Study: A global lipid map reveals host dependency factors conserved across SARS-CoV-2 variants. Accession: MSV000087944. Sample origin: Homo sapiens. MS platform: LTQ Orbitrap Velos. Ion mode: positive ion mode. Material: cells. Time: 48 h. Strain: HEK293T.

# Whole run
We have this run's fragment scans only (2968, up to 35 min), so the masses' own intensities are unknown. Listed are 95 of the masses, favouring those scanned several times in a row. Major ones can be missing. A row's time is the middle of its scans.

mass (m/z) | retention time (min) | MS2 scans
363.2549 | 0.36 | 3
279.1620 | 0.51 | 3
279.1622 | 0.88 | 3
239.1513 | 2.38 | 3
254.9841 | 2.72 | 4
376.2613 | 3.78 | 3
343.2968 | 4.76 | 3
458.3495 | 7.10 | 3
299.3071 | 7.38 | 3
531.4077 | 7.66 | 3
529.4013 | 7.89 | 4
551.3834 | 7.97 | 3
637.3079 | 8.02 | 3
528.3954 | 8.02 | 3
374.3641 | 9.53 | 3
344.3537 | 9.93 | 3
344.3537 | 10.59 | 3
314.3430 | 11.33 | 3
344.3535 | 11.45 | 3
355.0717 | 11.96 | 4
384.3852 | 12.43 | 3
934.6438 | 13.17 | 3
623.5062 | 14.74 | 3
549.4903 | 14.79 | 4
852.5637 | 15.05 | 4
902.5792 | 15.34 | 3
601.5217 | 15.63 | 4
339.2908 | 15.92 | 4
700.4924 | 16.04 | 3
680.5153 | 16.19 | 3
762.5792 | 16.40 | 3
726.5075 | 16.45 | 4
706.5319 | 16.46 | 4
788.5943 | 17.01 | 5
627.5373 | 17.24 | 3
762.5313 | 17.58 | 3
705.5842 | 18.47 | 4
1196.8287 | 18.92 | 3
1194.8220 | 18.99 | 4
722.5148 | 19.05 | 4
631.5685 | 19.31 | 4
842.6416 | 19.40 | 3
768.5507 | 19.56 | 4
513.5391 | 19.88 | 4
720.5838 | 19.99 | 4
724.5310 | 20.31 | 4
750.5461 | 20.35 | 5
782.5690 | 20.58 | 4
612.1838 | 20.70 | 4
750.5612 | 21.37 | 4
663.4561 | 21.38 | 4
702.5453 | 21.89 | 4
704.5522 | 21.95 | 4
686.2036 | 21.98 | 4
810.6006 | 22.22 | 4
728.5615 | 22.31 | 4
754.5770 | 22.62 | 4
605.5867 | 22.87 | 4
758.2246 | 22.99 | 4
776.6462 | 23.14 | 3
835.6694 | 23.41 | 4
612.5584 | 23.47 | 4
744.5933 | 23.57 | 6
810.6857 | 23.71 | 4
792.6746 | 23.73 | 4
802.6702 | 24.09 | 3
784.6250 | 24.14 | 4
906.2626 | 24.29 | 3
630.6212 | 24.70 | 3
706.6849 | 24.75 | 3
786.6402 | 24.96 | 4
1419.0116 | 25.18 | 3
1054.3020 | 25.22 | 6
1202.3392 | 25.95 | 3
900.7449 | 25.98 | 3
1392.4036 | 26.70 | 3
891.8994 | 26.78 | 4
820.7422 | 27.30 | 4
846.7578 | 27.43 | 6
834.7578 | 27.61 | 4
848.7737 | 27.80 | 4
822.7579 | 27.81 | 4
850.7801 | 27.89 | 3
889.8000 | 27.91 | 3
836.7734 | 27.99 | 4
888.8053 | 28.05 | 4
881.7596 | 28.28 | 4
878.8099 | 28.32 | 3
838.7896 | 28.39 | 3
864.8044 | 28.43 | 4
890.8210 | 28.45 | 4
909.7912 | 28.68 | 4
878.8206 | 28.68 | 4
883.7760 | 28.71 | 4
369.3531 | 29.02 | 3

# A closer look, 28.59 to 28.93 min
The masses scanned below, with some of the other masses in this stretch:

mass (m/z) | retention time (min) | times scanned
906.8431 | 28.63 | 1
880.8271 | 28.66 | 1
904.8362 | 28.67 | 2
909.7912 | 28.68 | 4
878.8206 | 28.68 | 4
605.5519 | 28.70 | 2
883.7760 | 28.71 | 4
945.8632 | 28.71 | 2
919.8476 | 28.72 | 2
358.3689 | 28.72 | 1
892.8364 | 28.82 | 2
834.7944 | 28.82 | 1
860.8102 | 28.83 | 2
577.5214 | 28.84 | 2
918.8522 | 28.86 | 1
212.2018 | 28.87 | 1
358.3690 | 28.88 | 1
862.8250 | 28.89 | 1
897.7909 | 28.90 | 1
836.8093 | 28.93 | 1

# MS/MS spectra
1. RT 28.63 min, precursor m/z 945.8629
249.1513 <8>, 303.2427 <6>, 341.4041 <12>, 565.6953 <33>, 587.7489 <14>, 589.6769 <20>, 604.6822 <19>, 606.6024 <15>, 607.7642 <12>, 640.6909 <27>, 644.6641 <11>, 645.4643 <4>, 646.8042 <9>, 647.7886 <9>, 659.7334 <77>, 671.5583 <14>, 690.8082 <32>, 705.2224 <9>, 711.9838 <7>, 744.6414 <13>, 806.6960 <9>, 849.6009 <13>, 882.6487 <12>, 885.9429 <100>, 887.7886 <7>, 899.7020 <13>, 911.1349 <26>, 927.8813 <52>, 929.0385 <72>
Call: Tentative composition C59H113N2O6+. This ion alone may not settle the call.

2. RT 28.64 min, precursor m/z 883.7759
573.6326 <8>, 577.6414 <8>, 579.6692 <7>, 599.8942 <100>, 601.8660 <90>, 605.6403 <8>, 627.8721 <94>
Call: Composition C55H104NaO6+; not identified further. A better scan would help confirm this. Much of the strong signal is not assigned to this ion.

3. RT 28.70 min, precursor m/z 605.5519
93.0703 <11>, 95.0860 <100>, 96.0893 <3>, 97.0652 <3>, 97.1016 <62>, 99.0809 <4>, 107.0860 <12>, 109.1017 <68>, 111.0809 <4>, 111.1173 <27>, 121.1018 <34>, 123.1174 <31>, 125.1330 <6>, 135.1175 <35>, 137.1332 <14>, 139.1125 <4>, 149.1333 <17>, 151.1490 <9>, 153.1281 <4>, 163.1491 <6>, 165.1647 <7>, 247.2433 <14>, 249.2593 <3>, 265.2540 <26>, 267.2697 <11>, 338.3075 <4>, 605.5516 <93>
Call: Composition C39H73O4+; not identified further.
Assigned peaks: 93.0703 = C7H9+; 95.0860 = C7H11+; 97.1016 = C7H13+; 99.0809 = C6H11O+; 107.0860 = C8H11+; 109.1017 = C8H13+; 111.0809 = C7H11O+; 111.1173 = C8H15+; 121.1018 = C9H13+; 123.1174 = C9H15+; 125.1330 = C9H17+; 135.1175 = C10H15+; 137.1332 = C10H17+; 149.1333 = C11H17+; 151.1490 = C11H19+; 163.1491 = C12H19+; 165.1647 = C12H21+; 247.2433 = C18H31+; 265.2540 = C18H33O+; 267.2697 = C18H35O+; 605.5516 = C39H73O4+ (precursor)

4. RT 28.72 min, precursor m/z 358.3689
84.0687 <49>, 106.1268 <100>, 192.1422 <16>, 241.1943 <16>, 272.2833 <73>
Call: Tentative composition C22H48NO2+.

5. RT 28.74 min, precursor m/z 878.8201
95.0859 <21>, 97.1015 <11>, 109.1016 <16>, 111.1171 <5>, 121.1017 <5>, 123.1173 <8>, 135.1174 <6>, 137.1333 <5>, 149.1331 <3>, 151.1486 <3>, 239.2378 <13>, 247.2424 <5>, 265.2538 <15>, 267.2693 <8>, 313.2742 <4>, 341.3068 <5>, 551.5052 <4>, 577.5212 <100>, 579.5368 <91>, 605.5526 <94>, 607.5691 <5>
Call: Level 3: TG 52:1 | C55H104O6 | [M+NH4]+.
Assigned peaks: 95.0859 = C7H11+; 97.1015 = C7H13+; 109.1016 = C8H13+; 111.1171 = C8H15+; 121.1017 = C9H13+; 123.1173 = C9H15+; 135.1174 = C10H15+; 137.1333 = C10H17+; 239.2378 = C16H31O+; 247.2424 = C18H31+; 265.2538 = C18H33O+; 267.2693 = C18H35O+; 341.3068 = C21H41O3+; 577.5212 = C37H69O4+; 579.5368 = C37H71O4+; 605.5526 = C39H73O4+; 607.5691 = C39H75O4+

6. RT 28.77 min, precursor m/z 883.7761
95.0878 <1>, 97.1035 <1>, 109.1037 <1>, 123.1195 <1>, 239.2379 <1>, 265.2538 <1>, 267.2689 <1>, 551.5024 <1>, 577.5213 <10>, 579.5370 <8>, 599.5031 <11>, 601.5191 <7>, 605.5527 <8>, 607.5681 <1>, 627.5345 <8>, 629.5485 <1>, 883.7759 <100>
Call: Appears at about the same time as scan 5, and the two masses fit one molecule, C55H104O6, as [M+NH4]+ there and [M+Na]+ here. So this ion is probably C55H104NaO6+.
Assigned peaks: 239.2379 = C16H31O+; 265.2538 = C18H33O+; 267.2689 = C18H35O+; 551.5024 = C33H68NaO4+; 577.5213 = C37H69O4+; 579.5370 = C37H71O4+; 599.5031 = C37H68NaO4+; 601.5191 = C37H70NaO4+; 627.5345 = C39H72NaO4+; 629.5485 = C39H74NaO4+; 883.7759 = C55H104NaO6+ (precursor)

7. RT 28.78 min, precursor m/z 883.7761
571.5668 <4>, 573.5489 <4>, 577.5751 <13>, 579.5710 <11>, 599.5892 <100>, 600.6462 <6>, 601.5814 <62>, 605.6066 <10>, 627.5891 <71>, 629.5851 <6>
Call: Appears at about the same time as scan 5, and together they fit one molecule, C55H104O6, as [M+NH4]+ there and [M+Na]+ here. The ion is then C55H104NaO6+.

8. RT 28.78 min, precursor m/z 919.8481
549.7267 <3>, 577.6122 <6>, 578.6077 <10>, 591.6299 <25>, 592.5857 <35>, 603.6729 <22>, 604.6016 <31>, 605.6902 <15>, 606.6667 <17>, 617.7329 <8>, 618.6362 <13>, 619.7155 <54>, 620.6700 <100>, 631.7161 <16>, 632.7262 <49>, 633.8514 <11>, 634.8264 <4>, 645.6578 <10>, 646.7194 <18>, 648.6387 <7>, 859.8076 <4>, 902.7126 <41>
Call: Tentative composition C57H111N2O6+. This ion alone may not settle the call.

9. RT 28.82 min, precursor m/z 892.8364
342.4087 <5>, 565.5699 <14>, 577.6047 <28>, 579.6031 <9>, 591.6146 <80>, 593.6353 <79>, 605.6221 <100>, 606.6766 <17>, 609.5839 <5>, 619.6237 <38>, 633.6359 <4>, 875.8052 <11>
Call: Tentative composition C56H110NO6+. A better scan would help confirm this.

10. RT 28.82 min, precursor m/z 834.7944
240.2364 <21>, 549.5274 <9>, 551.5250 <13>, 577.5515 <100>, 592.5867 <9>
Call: Tentative composition C53H104NO5+.

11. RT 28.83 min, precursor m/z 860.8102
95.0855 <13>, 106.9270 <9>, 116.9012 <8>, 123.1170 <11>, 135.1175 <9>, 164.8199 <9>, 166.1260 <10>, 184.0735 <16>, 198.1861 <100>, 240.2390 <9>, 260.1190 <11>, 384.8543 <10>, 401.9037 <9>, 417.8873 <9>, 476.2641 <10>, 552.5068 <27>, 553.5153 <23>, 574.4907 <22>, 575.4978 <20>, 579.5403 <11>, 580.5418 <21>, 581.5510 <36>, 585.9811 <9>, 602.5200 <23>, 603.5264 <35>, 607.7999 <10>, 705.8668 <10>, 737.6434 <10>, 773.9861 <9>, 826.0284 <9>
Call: Tentative composition C55H106NO5+.
Assigned peaks: 95.0855 = C7H11+; 123.1170 = C9H15+; 135.1175 = C10H15+; 198.1861 = C12H24NO+; 581.5510 = C37H73O4+; 603.5264 = C38H69NO4+•
Structure candidates for C55H105NO5 [M+H]+, most likely first: CCCC=CCC=CCCCCCCCC(=O)OCCCCCCCCCCCC(=O)NC(CO)C(O)CCCCCCCCCCCCCCCCCCCCCCCC (0.04); CCCCCCC=CCC=CCCCCCCCC(=O)OCCCCCCCCCCCC(=O)NC(CO)C(O)CCCCCCCCCCCCCCCCCCCCC (0.04); CCCCC=CCC=CCCCCCCCC(=O)OCCCCCCCCCCCC(=O)NC(CO)C(O)CCCCCCCCCCCCCCCCCCCCCCC (0.04); CCCCCC=CCC=CCCCCCCCCCC(=O)OCCCCCCCCCCCC(=O)NC(CO)C(O)CCCCCCCCCCCCCCCCCCCC (0.04); CCCCCC=CCC=CCCCCCCCC(=O)OCCCCCCCCCCCC(=O)NC(CO)C(O)CCCCCCCCCCCCCCCCCCCCCC (0.03); none of these (0.81)

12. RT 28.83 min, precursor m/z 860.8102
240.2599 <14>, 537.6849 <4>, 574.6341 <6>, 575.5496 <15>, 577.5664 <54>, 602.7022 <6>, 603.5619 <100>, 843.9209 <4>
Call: Tentative composition C55H106NO5+.
Assigned peaks: 603.5619 = C39H73NO3+•

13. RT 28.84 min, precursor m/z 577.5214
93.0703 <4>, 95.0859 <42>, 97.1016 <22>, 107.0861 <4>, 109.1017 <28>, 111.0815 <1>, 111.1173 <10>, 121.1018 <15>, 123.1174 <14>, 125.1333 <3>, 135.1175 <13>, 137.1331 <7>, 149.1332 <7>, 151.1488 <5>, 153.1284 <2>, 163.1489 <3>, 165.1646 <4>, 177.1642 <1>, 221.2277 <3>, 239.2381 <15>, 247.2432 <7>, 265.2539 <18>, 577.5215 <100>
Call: Composition C37H69O4+; not identified further.
Assigned peaks: 93.0703 = C7H9+; 95.0859 = C7H11+; 97.1016 = C7H13+; 107.0861 = C8H11+; 109.1017 = C8H13+; 111.1173 = C8H15+; 121.1018 = C9H13+; 123.1174 = C9H15+; 125.1333 = C9H17+; 135.1175 = C10H15+; 137.1331 = C10H17+; 149.1332 = C11H17+; 151.1488 = C11H19+; 153.1284 = C10H17O+; 163.1489 = C12H19+; 165.1646 = C12H21+; 221.2277 = C16H29+; 239.2381 = C16H31O+; 247.2432 = C18H31+; 265.2539 = C18H33O+; 577.5215 = C37H69O4+ (precursor)

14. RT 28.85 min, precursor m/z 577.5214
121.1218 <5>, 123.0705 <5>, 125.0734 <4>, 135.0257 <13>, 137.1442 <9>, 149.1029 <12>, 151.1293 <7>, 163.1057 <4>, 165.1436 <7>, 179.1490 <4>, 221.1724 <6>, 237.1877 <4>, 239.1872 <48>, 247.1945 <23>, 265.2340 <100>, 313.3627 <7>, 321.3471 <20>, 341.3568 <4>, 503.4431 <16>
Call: Tentative composition C37H69O4+. A better scan would help confirm this. Much of the strong signal is not assigned to this ion.

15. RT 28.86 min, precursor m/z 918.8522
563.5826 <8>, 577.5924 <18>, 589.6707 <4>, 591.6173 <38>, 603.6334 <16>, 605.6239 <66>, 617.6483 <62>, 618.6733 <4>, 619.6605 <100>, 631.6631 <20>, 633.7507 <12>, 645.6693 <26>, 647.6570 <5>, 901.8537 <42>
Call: Composition C58H112NO6+; not identified further. A better scan would help confirm this.

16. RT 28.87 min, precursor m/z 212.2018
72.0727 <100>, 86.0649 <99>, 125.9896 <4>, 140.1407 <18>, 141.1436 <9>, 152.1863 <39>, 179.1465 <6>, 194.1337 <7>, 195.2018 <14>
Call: Tentative composition C13H26NO+. Much of the strong signal is not assigned to this ion.

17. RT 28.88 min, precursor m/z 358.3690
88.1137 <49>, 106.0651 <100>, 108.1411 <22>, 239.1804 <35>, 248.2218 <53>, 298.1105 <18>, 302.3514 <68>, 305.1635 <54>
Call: Tentative composition C22H48NO2+. Much of the strong signal is not assigned to this ion.

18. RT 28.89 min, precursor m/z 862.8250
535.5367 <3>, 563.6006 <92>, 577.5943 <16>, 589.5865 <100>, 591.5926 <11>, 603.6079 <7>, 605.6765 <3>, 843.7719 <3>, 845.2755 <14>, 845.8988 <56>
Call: Tentative composition C55H108NO5+. A better scan would help confirm this.

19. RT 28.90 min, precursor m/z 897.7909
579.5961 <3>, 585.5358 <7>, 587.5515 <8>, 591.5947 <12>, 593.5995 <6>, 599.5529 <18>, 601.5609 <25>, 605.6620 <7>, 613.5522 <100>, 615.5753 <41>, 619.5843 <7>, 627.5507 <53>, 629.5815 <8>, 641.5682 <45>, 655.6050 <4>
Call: Composition C56H106NaO6+; not identified further. This ion alone may not settle the call.

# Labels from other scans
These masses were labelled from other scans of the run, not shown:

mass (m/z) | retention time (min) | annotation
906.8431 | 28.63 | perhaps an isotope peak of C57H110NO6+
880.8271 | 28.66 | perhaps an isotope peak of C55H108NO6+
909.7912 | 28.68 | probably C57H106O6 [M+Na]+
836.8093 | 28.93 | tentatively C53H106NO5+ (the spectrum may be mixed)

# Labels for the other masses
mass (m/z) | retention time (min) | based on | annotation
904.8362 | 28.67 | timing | probably [M+NH4]+ of the molecule that gives 909.7912 (C57H106O6)
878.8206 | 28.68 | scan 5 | TG 52:1, C55H104O6 [M+NH4]+
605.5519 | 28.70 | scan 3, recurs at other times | C39H73O4+ (perhaps background, or a peak's tail)
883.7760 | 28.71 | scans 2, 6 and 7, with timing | probably [M+Na]+ of the molecule that gives 878.8206 (TG 52:1)
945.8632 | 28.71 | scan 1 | tentatively C59H113N2O6+
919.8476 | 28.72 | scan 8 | tentatively C57H111N2O6+
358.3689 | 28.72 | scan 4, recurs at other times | tentatively C22H48NO2+ (perhaps background, or a peak's tail)
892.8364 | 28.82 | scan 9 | tentatively C56H110NO6+
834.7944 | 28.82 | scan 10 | tentatively C53H104NO5+
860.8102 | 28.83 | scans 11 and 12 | tentatively C55H106NO5+
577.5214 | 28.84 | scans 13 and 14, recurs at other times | C37H69O4+ (perhaps background, or a peak's tail)
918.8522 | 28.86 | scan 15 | probably C58H112NO6+
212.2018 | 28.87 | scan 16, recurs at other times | tentatively C13H26NO+ (the spectrum may be mixed) (perhaps background, or a peak's tail)
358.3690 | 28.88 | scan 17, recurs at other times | tentatively C22H48NO2+ (the spectrum may be mixed) (perhaps background, or a peak's tail)
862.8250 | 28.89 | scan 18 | tentatively C55H108NO5+
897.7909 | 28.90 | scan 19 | probably C56H106NaO6+

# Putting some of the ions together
- At 28.68 min, 2 masses probably come from one molecule, C57H106O6: 909.7912 [M+Na]+ and 904.8362 [M+NH4]+.
- At 28.68 min, 2 masses probably come from one molecule, TG 52:1 (C55H104O6): 878.8206 [M+NH4]+ and 883.7760 [M+Na]+.